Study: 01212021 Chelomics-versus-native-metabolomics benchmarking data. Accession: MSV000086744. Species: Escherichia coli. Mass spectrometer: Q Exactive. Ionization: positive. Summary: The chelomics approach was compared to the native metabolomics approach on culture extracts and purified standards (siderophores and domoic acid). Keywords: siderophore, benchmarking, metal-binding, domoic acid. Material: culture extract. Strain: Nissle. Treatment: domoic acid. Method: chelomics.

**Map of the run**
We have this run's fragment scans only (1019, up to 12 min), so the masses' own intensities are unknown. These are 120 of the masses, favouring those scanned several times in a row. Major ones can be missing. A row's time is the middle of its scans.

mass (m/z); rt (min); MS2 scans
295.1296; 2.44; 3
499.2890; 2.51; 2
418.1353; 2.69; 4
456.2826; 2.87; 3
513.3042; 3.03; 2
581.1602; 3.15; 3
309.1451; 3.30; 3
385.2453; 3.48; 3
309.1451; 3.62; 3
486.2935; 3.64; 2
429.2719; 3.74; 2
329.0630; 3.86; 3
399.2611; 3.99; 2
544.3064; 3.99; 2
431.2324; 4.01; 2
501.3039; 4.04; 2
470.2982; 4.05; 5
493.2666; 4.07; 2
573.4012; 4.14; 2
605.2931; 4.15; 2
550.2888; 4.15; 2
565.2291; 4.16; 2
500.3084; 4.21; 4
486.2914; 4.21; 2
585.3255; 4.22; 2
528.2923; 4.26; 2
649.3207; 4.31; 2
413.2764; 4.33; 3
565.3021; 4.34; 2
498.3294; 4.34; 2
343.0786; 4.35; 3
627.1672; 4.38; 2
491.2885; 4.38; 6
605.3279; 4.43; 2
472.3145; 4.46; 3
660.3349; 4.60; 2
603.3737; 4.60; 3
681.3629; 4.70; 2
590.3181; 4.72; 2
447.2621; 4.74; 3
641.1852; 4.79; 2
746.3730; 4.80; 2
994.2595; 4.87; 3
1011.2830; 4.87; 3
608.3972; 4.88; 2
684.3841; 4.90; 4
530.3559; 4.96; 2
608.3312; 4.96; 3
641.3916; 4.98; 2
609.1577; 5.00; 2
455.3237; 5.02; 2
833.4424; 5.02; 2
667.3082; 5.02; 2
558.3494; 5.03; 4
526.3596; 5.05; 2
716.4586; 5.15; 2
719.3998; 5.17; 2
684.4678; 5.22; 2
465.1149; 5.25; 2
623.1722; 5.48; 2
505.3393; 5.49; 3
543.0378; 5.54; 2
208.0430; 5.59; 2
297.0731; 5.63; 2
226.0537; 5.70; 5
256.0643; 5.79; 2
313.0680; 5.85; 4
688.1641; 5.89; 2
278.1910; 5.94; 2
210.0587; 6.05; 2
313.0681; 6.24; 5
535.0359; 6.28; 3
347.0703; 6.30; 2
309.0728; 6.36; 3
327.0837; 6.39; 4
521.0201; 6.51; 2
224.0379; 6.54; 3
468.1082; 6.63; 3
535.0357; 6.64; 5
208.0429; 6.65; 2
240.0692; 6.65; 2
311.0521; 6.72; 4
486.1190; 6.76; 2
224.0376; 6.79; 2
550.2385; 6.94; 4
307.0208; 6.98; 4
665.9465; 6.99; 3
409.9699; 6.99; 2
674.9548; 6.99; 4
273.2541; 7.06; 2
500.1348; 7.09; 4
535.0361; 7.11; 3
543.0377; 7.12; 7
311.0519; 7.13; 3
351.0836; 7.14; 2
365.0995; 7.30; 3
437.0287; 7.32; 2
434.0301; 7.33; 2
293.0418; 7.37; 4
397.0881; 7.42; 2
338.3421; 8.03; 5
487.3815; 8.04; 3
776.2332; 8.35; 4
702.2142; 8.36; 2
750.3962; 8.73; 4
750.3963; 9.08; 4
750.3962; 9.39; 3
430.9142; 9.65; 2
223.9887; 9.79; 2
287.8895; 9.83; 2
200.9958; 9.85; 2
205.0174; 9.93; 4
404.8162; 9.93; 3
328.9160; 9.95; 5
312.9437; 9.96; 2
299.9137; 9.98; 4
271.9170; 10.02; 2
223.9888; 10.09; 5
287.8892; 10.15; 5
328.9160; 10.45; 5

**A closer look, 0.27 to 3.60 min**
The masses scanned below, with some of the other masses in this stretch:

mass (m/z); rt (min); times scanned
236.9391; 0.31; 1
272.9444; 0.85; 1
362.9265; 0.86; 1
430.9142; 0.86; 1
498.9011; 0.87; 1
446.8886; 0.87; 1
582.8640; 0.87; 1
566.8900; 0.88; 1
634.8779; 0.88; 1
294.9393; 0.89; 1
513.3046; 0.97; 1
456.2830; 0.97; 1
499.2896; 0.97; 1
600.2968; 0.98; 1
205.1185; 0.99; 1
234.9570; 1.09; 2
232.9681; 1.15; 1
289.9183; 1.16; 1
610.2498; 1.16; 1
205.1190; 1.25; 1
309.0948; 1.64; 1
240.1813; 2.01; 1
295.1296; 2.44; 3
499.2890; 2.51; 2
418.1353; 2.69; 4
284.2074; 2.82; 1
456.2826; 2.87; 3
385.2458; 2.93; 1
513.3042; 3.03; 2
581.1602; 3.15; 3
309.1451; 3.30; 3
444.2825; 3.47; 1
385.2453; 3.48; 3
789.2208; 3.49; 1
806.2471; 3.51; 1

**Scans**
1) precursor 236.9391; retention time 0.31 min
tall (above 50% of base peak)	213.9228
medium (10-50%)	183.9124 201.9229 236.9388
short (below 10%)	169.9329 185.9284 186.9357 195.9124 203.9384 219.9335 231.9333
Likely inorganic or metal-containing ion.

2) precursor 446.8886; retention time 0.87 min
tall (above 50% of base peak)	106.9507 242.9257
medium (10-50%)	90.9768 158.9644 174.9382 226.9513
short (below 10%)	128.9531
Likely inorganic or metal-containing ion.

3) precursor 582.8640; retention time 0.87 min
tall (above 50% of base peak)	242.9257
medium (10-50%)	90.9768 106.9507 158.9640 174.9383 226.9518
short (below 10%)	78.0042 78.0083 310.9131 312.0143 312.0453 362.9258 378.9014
Likely inorganic or metal-containing ion.

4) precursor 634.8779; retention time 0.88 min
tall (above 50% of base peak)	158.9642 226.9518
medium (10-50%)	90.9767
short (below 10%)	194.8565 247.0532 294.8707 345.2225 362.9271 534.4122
Likely salt cluster ion.

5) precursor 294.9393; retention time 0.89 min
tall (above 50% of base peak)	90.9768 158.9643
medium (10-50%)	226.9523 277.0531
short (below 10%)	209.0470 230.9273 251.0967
Likely salt cluster ion.

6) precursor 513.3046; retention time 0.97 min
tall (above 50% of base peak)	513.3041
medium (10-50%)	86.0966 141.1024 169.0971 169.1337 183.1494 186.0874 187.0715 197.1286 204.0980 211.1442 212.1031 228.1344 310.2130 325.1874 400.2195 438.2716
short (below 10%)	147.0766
Ion C23H41N6O7+, likely [M+H]+ of C23H40N6O7; structure open.
Peaks: 86.0966 = C5H12N+; 141.1024 = C7H13N2O+; 147.0766 = C5H11N2O3+; 169.0971 = C8H13N2O2+; 169.1337 = C9H17N2O+; 183.1494 = C10H19N2O+; 186.0874 = C7H12N3O3+; 187.0715 = C7H11N2O4+; 197.1286 = C10H17N2O2+; 204.0980 = C7H14N3O4+; 211.1442 = C11H19N2O2+; 212.1031 = C9H14N3O3+; 228.1344 = C10H18N3O3+; 310.2130 = C16H28N3O3+; 325.1874 = C15H25N4O4+ loss of C8H16N2O3; 400.2195 = C17H30N5O6+ loss of C6H11NO; 438.2716 = C21H36N5O5+ loss of C2H5NO2; 513.3041 = precursor

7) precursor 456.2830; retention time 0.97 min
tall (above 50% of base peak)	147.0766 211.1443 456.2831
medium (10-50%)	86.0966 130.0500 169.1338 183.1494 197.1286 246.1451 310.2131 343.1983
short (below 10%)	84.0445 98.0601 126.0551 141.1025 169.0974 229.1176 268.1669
Ion C21H38N5O6+, likely [M+H]+ of C21H37N5O6; structure open.
Peaks: 84.0445 = C4H6NO+; 86.0966 = C5H12N+; 98.0601 = C5H8NO+; 126.0551 = C6H8NO2+; 130.0500 = C5H8NO3+; 141.1025 = C7H13N2O+; 147.0766 = C5H11N2O3+; 169.0974 = C8H13N2O2+; 169.1338 = C9H17N2O+; 183.1494 = C10H19N2O+; 197.1286 = C10H17N2O2+; 211.1443 = C11H19N2O2+; 246.1451 = C10H20N3O4+; 268.1669 = C13H22N3O3+ loss of C8H16N2O3; 310.2131 = C16H28N3O3+ loss of C5H10N2O3; 343.1983 = C15H27N4O5+ loss of C6H11NO; 456.2831 = precursor
Structure candidates for C21H37N5O6 [M+H]+, most likely first: CCC(C)C(N)C(=O)N1CCCC1C(=O)NC(C(=O)NC(CCC(N)=O)C(=O)O)C(C)C (in silico) 0.06; CC(C)CC(N)C(=O)N1CCCC1C(=O)NC(C(=O)NC(CCC(N)=O)C(=O)O)C(C)C (in silico) 0.06; none of these 0.88

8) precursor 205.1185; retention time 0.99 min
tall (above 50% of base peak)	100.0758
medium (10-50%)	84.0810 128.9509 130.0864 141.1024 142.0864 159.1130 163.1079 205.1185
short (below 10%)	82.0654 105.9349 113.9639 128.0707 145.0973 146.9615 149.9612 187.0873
Ion C8H17N2O4+, likely [M+H]+ of C8H16N2O4; structure open. Likely class: Carboxylic acids and derivatives.
Peaks: 82.0654 = C5H8N+ loss of C3H9NO4; 84.0810 = C5H10N+ loss of C3H7NO4; 100.0758 = C5H10NO+ loss of C3H7NO3; 128.0707 = C6H10NO2+ loss of C2H7NO2; 130.0864 = C6H12NO2+ loss of C2H5NO2; 141.1024 = C7H13N2O+ loss of CH2O2 + H2O; 142.0864 = C7H12NO2+ loss of CH5NO2; 145.0973 = C6H13N2O2+ loss of C2H4O2; 159.1130 = C7H15N2O2+ loss of CH2O2; 163.1079 = C6H15N2O3+ loss of C2H2O; 205.1185 = precursor
Structure candidates for C8H16N2O4 [M+H]+, most likely first: N(6)-acetyl-N(6)-hydroxy-lysine, CC(=O)N(O)CCCCC(N)C(=O)O 0.34; none of these 0.66

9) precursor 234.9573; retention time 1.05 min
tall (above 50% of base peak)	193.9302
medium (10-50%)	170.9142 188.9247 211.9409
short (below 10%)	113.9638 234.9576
Likely inorganic or metal-containing ion.

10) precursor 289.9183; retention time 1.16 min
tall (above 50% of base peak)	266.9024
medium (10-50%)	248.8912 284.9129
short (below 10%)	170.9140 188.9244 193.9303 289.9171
Likely inorganic or metal-containing ion.

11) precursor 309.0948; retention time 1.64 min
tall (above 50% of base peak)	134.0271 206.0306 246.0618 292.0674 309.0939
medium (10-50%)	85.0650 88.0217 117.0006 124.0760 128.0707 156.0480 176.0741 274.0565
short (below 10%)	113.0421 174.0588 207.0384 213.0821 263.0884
Ion C11H21N2O4S2+, likely [M+H]+ of C11H20N2O4S2; structure open.
Peaks: 85.0650 = C5H9O+; 88.0217 = C3H6NS+; 113.0421 = C6H9S+ loss of C5H12N2O4S; 117.0006 = C4H5O2S+ loss of C7H16N2O2S; 124.0760 = C7H10NO+ loss of C4H11NO3S2; 128.0707 = C6H10NO2+ loss of C5H11NO2S2; 134.0271 = C4H8NO2S+ loss of C7H13NO2S; 156.0480 = C7H10NOS+ loss of C4H11NO3S; 174.0588 = C7H12NO2S+ loss of C4H9NO2S; 176.0741 = C7H14NO2S+ loss of C4H7NO2S; 206.0306 = C7H12NO2S2+ loss of C4H9NO2; 246.0618 = C10H16NO2S2+ loss of CH5NO2; 263.0884 = C10H19N2O2S2+ loss of CH2O2; 274.0565 = C11H16NO3S2+ loss of H2O + NH3; 292.0674 = C11H18NO4S2+ loss of NH3; 309.0939 = precursor

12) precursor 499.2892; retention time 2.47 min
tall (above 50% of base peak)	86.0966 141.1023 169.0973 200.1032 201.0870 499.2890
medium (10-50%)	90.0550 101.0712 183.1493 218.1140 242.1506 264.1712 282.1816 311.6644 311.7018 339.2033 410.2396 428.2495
Ion C22H39N6O7+, likely [M+H]+ of C22H38N6O7; structure open. Likely class: Polypeptides.
Peaks: 86.0966 = C5H12N+; 90.0550 = C3H8NO2+; 101.0712 = C4H9N2O+; 141.1023 = C7H13N2O+; 169.0973 = C8H13N2O2+; 183.1493 = C10H19N2O+; 200.1032 = C8H14N3O3+; 201.0870 = C8H13N2O4+; 218.1140 = C8H16N3O4+; 242.1506 = C11H20N3O3+; 264.1712 = C14H22N3O2+; 282.1816 = C14H24N3O3+; 339.2033 = C16H27N4O4+ loss of C6H12N2O3; 410.2396 = C19H32N5O5+ loss of C3H7NO2; 428.2495 = C19H34N5O6+ loss of C3H5NO; 499.2890 = precursor
Structure candidates for C22H38N6O7 [M+H]+, most likely first: CC(C)CC(NC(=O)C1CCCN1C(=O)C(C)N)C(=O)NC(CCC(N)=O)C(=O)NC(C)C(=O)O (in silico) 0.13; none of these 0.87

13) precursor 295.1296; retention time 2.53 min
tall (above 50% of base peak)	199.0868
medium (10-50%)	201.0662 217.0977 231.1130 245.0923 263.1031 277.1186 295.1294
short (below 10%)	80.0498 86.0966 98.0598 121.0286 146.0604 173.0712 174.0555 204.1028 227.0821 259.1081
Ion C14H19N2O5+, likely [M+H]+ of C14H18N2O5; structure open.
Peaks: 121.0286 = C7H5O2+ loss of C7H14N2O3; 173.0712 = C10H9N2O+ loss of C4H10O4; 174.0555 = C10H8NO2+ loss of C4H11NO3; 199.0868 = C12H11N2O+; 201.0662 = C11H9N2O2+; 217.0977 = C12H13N2O2+ loss of C2H6O3; 231.1130 = C13H15N2O2+ loss of CH2O2 + H2O; 245.0923 = C13H13N2O3+; 259.1081 = C14H15N2O3+ loss of 2 H2O; 263.1031 = C13H15N2O4+ loss of CH4O; 277.1186 = C14H17N2O4+ loss of H2O; 295.1294 = precursor

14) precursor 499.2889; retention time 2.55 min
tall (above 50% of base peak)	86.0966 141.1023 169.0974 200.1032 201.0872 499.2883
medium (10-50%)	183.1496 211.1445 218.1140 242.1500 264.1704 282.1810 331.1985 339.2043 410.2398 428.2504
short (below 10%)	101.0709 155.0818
Ion C22H39N6O7+, likely [M+H]+ of C22H38N6O7; structure open.
Peaks: 86.0966 = C5H12N+; 101.0709 = C4H9N2O+; 141.1023 = C7H13N2O+; 155.0818 = C7H11N2O2+; 169.0974 = C8H13N2O2+; 183.1496 = C10H19N2O+; 200.1032 = C8H14N3O3+; 201.0872 = C8H13N2O4+; 211.1445 = C11H19N2O2+; 218.1140 = C8H16N3O4+; 242.1500 = C11H20N3O3+; 264.1704 = C14H22N3O2+; 282.1810 = C14H24N3O3+; 331.1985 = C14H27N4O5+ loss of C8H12N2O2; 410.2398 = C19H32N5O5+ loss of C3H7NO2; 428.2504 = C19H34N5O6+ loss of C3H5NO; 499.2883 = precursor
Structure candidates for C22H38N6O7 [M+H]+, most likely first: CC(C)CC(NC(=O)C1CCCN1C(=O)C(C)N)C(=O)NC(CCC(N)=O)C(=O)NC(C)C(=O)O (in silico) 0.13; none of these 0.87

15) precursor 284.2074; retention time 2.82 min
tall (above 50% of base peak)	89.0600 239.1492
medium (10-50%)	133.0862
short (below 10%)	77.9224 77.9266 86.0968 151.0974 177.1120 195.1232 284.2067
[M+NH4]+ of C12H26O6; best candidate, uncertain: 3,6,9,12,15-Pentaoxaheptadecan-1-ol, CCOCCOCCOCCOCCOCCO.
Peaks: 89.0600 = C4H9O2+; 133.0862 = C6H13O3+; 151.0974 = C6H15O4+ loss of C6H15NO2; 239.1492 = C10H23O6+ loss of C2H7N; 284.2067 = precursor
Structure candidates for C12H26O6 [M+NH4]+, most likely first: 3,6,9,12,15-Pentaoxaheptadecan-1-ol, CCOCCOCCOCCOCCOCCO 0.54; none of these 0.46

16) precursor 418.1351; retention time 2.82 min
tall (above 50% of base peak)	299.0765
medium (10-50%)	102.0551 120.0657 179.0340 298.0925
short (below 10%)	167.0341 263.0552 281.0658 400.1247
Composition C17H24NO11+; not identified further.
Peaks: 102.0551 = C4H8NO2+; 120.0657 = C4H10NO3+; 179.0340 = C9H7O4+; 281.0658 = C13H13O7+ loss of C4H11NO4; 298.0925 = C13H16NO7+ loss of C4H8O4; 299.0765 = C13H15O8+ loss of C4H9NO3

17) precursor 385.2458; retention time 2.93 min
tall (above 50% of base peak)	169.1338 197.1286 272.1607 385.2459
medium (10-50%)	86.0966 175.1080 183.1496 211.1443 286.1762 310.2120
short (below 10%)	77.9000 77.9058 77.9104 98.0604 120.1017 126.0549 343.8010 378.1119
Ion C18H33N4O5+, likely [M+H]+ of C18H32N4O5; structure open.
Peaks: 86.0966 = C5H12N+; 98.0604 = C5H8NO+; 126.0549 = C6H8NO2+; 169.1338 = C9H17N2O+; 175.1080 = C7H15N2O3+; 183.1496 = C10H19N2O+; 197.1286 = C10H17N2O2+ loss of C8H16N2O3; 211.1443 = C11H19N2O2+ loss of C7H14N2O3; 272.1607 = C12H22N3O4+ loss of C6H11NO; 286.1762 = C13H24N3O4+ loss of C5H9NO; 310.2120 = C16H28N3O3+ loss of C2H5NO2; 385.2459 = precursor
Structure candidates for C18H32N4O5 [M+H]+, most likely first: CCC(C)C(N)C(=O)N1CCCC1C(=O)NC(C(=O)NCC(=O)O)C(C)C (in silico) 0.07; CC(C)CC(N)C(=O)N1CCCC1C(=O)NC(C(=O)NCC(=O)O)C(C)C (in silico) 0.04; none of these 0.89

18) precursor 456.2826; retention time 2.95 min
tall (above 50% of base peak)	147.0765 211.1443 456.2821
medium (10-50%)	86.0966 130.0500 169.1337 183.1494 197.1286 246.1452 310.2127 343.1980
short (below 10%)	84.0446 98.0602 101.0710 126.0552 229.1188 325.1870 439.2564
Ion C21H38N5O6+, likely [M+H]+ of C21H37N5O6; structure open.
Peaks: 84.0446 = C4H6NO+; 86.0966 = C5H12N+; 98.0602 = C5H8NO+; 126.0552 = C6H8NO2+; 130.0500 = C5H8NO3+; 147.0765 = C5H11N2O3+; 169.1337 = C9H17N2O+; 183.1494 = C10H19N2O+; 197.1286 = C10H17N2O2+; 211.1443 = C11H19N2O2+; 229.1188 = C10H17N2O4+; 246.1452 = C10H20N3O4+; 310.2127 = C16H28N3O3+ loss of C5H10N2O3; 343.1980 = C15H27N4O5+ loss of C6H11NO; 456.2821 = precursor
Structure candidates for C21H37N5O6 [M+H]+, most likely first: CCC(C)C(N)C(=O)N1CCCC1C(=O)NC(C(=O)NC(CCC(N)=O)C(=O)O)C(C)C (in silico) 0.06; CC(C)CC(N)C(=O)N1CCCC1C(=O)NC(C(=O)NC(CCC(N)=O)C(=O)O)C(C)C (in silico) 0.06; none of these 0.88

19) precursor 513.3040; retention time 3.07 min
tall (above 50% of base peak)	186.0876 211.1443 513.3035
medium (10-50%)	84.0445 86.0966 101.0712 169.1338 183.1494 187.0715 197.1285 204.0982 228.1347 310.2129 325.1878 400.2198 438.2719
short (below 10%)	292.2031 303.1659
Ion C23H41N6O7+, likely [M+H]+ of C23H40N6O7; structure open.
Peaks: 84.0445 = C4H6NO+; 86.0966 = C5H12N+; 101.0712 = C4H9N2O+; 169.1338 = C9H17N2O+; 183.1494 = C10H19N2O+; 186.0876 = C7H12N3O3+; 187.0715 = C7H11N2O4+; 197.1285 = C10H17N2O2+; 204.0982 = C7H14N3O4+; 211.1443 = C11H19N2O2+; 228.1347 = C10H18N3O3+; 292.2031 = C16H26N3O2+; 303.1659 = C12H23N4O5+; 310.2129 = C16H28N3O3+; 325.1878 = C15H25N4O4+ loss of C8H16N2O3; 400.2198 = C17H30N5O6+ loss of C6H11NO; 438.2719 = C21H36N5O5+ loss of C2H5NO2; 513.3035 = precursor

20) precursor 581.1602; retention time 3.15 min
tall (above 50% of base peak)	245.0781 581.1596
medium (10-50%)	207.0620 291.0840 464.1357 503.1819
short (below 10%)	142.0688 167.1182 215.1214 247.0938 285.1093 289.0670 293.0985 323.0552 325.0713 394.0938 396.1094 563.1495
Ranked ion formulas (unconfirmed): C29H29N2O9S+ 0.38. Low-mass fragments fit 167.1182 C9H15N2O+.

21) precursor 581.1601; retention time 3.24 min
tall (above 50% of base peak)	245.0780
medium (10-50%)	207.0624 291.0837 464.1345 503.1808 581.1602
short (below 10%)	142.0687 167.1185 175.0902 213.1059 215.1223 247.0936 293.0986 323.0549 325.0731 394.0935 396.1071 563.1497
Ranked ion formulas (unconfirmed): C29H29N2O9S+ 0.48. Low-mass fragments fit 167.1185 C9H15N2O+.

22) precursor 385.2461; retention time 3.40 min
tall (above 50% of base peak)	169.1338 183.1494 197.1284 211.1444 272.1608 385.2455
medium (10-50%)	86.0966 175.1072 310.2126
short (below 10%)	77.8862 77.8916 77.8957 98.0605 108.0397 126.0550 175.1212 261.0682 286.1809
Ion C18H33N4O5+, likely [M+H]+ of C18H32N4O5; structure open.
Peaks: 86.0966 = C5H12N+; 98.0605 = C5H8NO+; 126.0550 = C6H8NO2+; 169.1338 = C9H17N2O+; 175.1072 = C7H15N2O3+; 183.1494 = C10H19N2O+; 197.1284 = C10H17N2O2+ loss of C8H16N2O3; 211.1444 = C11H19N2O2+ loss of C7H14N2O3; 272.1608 = C12H22N3O4+ loss of C6H11NO; 310.2126 = C16H28N3O3+ loss of C2H5NO2; 385.2455 = precursor
Structure candidates for C18H32N4O5 [M+H]+, most likely first: CCC(C)C(N)C(=O)N1CCCC1C(=O)NC(C(=O)NCC(=O)O)C(C)C (in silico) 0.07; CC(C)CC(N)C(=O)N1CCCC1C(=O)NC(C(=O)NCC(=O)O)C(C)C (in silico) 0.04; none of these 0.89

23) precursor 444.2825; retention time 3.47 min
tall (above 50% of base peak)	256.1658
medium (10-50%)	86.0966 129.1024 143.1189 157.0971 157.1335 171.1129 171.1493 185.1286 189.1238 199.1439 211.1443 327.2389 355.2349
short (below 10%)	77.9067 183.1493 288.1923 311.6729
Ion C20H38N5O6+, likely [M+H]+ of C20H37N5O6; structure open.
Peaks: 86.0966 = C5H12N+; 129.1024 = C6H13N2O+; 143.1189 = C7H15N2O+; 157.0971 = C7H13N2O2+; 157.1335 = C8H17N2O+; 171.1129 = C8H15N2O2+; 171.1493 = C9H19N2O+; 185.1286 = C9H17N2O2+; 189.1238 = C8H17N2O3+; 199.1439 = C10H19N2O2+; 211.1443 = C11H19N2O2+; 256.1658 = C12H22N3O3+ loss of C8H16N2O3; 327.2389 = C16H31N4O3+ loss of C4H7NO3; 355.2349 = C17H31N4O4+ loss of C3H7NO2

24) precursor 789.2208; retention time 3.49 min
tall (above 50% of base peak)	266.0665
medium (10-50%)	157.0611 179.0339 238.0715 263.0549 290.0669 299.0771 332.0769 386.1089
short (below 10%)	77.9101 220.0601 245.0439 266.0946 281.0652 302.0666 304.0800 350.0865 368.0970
Ion C32H41N2O21+, likely [M+H]+ of C32H40N2O21; structure open.
Peaks: 157.0611 = C6H9N2O3+; 179.0339 = C9H7O4+; 220.0601 = C11H10NO4+; 238.0715 = C11H12NO5+; 245.0439 = C13H9O5+; 263.0549 = C13H11O6+; 266.0665 = C12H12NO6+; 281.0652 = C13H13O7+; 290.0669 = C14H12NO6+; 299.0771 = C13H15O8+; 302.0666 = C15H12NO6+; 332.0769 = C16H14NO7+; 350.0865 = C16H16NO8+; 368.0970 = C16H18NO9+; 386.1089 = C16H20NO10+
Structure candidates for C32H40N2O21 [M+H]+, most likely first: O=C(NC(COC(=O)C(CO)NC(=O)c1cc(C2OC(CO)C(O)C(O)C2O)cc(O)c1O)C(=O)O)c1cc(C2OC(CO)C(O)C(O)C2O)cc(O)c1O 0.47; none of these 0.53

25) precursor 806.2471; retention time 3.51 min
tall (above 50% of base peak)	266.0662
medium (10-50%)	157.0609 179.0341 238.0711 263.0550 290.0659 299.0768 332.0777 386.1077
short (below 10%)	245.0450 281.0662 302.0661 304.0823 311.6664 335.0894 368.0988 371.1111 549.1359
Elutes with scan 24, and together they fit one molecule, C32H40N2O21, as [M+H]+ there and [M+NH4]+ here. That would make the ion C32H44N3O21+.
Peaks: 157.0609 = C6H9N2O3+; 179.0341 = C9H7O4+; 238.0711 = C11H12NO5+; 245.0450 = C13H9O5+; 263.0550 = C13H11O6+; 266.0662 = C12H12NO6+; 281.0662 = C13H13O7+; 290.0659 = C14H12NO6+; 299.0768 = C13H15O8+; 302.0661 = C15H12NO6+; 304.0823 = C15H14NO6+; 332.0777 = C16H14NO7+; 368.0988 = C16H18NO9+; 386.1077 = C16H20NO10+; 549.1359 = C24H25N2O13+
Structure candidates for C32H40N2O21 [M+NH4]+, most likely first: O=C(NC(COC(=O)C(CO)NC(=O)c1cc(C2OC(CO)C(O)C(O)C2O)cc(O)c1O)C(=O)O)c1cc(C2OC(CO)C(O)C(O)C2O)cc(O)c1O 0.43; none of these 0.57

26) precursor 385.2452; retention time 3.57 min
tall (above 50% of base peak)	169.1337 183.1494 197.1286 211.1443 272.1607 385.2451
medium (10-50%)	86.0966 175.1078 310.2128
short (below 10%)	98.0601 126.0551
Ion C18H33N4O5+, likely [M+H]+ of C18H32N4O5; structure open. Likely class: Polypeptides.
Peaks: 86.0966 = C5H12N+; 98.0601 = C5H8NO+; 126.0551 = C6H8NO2+; 169.1337 = C9H17N2O+; 175.1078 = C7H15N2O3+; 183.1494 = C10H19N2O+; 197.1286 = C10H17N2O2+ loss of C8H16N2O3; 211.1443 = C11H19N2O2+ loss of C7H14N2O3; 272.1607 = C12H22N3O4+ loss of C6H11NO; 310.2128 = C16H28N3O3+ loss of C2H5NO2; 385.2451 = precursor
Structure candidates for C18H32N4O5 [M+H]+, most likely first: CCC(C)C(N)C(=O)N1CCCC1C(=O)NC(C(=O)NCC(=O)O)C(C)C (in silico) 0.07; CC(C)CC(N)C(=O)N1CCCC1C(=O)NC(C(=O)NCC(=O)O)C(C)C (in silico) 0.04; none of these 0.89

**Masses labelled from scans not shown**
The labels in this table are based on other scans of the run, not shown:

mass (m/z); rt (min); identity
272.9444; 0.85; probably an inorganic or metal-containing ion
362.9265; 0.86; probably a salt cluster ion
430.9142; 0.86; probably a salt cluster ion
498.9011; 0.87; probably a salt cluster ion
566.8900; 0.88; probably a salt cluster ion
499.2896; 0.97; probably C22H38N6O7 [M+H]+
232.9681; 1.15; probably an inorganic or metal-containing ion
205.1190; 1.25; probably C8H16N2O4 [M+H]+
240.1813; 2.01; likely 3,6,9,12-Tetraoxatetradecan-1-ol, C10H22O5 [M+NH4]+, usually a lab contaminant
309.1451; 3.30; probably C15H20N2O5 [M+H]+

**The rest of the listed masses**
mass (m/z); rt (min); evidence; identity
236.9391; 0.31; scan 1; probably an inorganic or metal-containing ion
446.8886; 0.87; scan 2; probably an inorganic or metal-containing ion
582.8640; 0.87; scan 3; probably an inorganic or metal-containing ion
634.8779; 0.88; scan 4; probably a salt cluster ion
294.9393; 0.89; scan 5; probably a salt cluster ion
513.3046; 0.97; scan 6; probably C23H40N6O7 [M+H]+
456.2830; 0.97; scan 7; probably C21H37N5O6 [M+H]+
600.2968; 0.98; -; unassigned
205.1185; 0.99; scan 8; probably C8H16N2O4 [M+H]+
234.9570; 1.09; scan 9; probably an inorganic or metal-containing ion
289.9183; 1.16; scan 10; probably an inorganic or metal-containing ion
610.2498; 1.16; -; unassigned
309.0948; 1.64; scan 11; probably C11H20N2O4S2 [M+H]+
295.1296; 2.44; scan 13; probably C14H18N2O5 [M+H]+
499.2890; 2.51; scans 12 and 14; probably C22H38N6O7 [M+H]+
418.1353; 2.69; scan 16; C17H24NO11+
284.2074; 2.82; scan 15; tentatively 3,6,9,12,15-Pentaoxaheptadecan-1-ol, C12H26O6 [M+NH4]+, usually a lab contaminant
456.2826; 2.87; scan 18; probably C21H37N5O6 [M+H]+
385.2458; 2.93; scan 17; probably C18H32N4O5 [M+H]+
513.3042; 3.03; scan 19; probably C23H40N6O7 [M+H]+
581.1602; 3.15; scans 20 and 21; unassigned
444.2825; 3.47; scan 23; probably C20H37N5O6 [M+H]+
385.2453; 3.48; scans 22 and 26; probably C18H32N4O5 [M+H]+
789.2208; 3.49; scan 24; probably C32H40N2O21 [M+H]+
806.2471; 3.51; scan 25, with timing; probably [M+NH4]+ of the molecule that gives 789.2208 (C32H40N2O21)

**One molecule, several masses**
- At 3.49 min, 2 masses probably come from one molecule, C32H40N2O21: 789.2208 [M+H]+ and 806.2471 [M+NH4]+.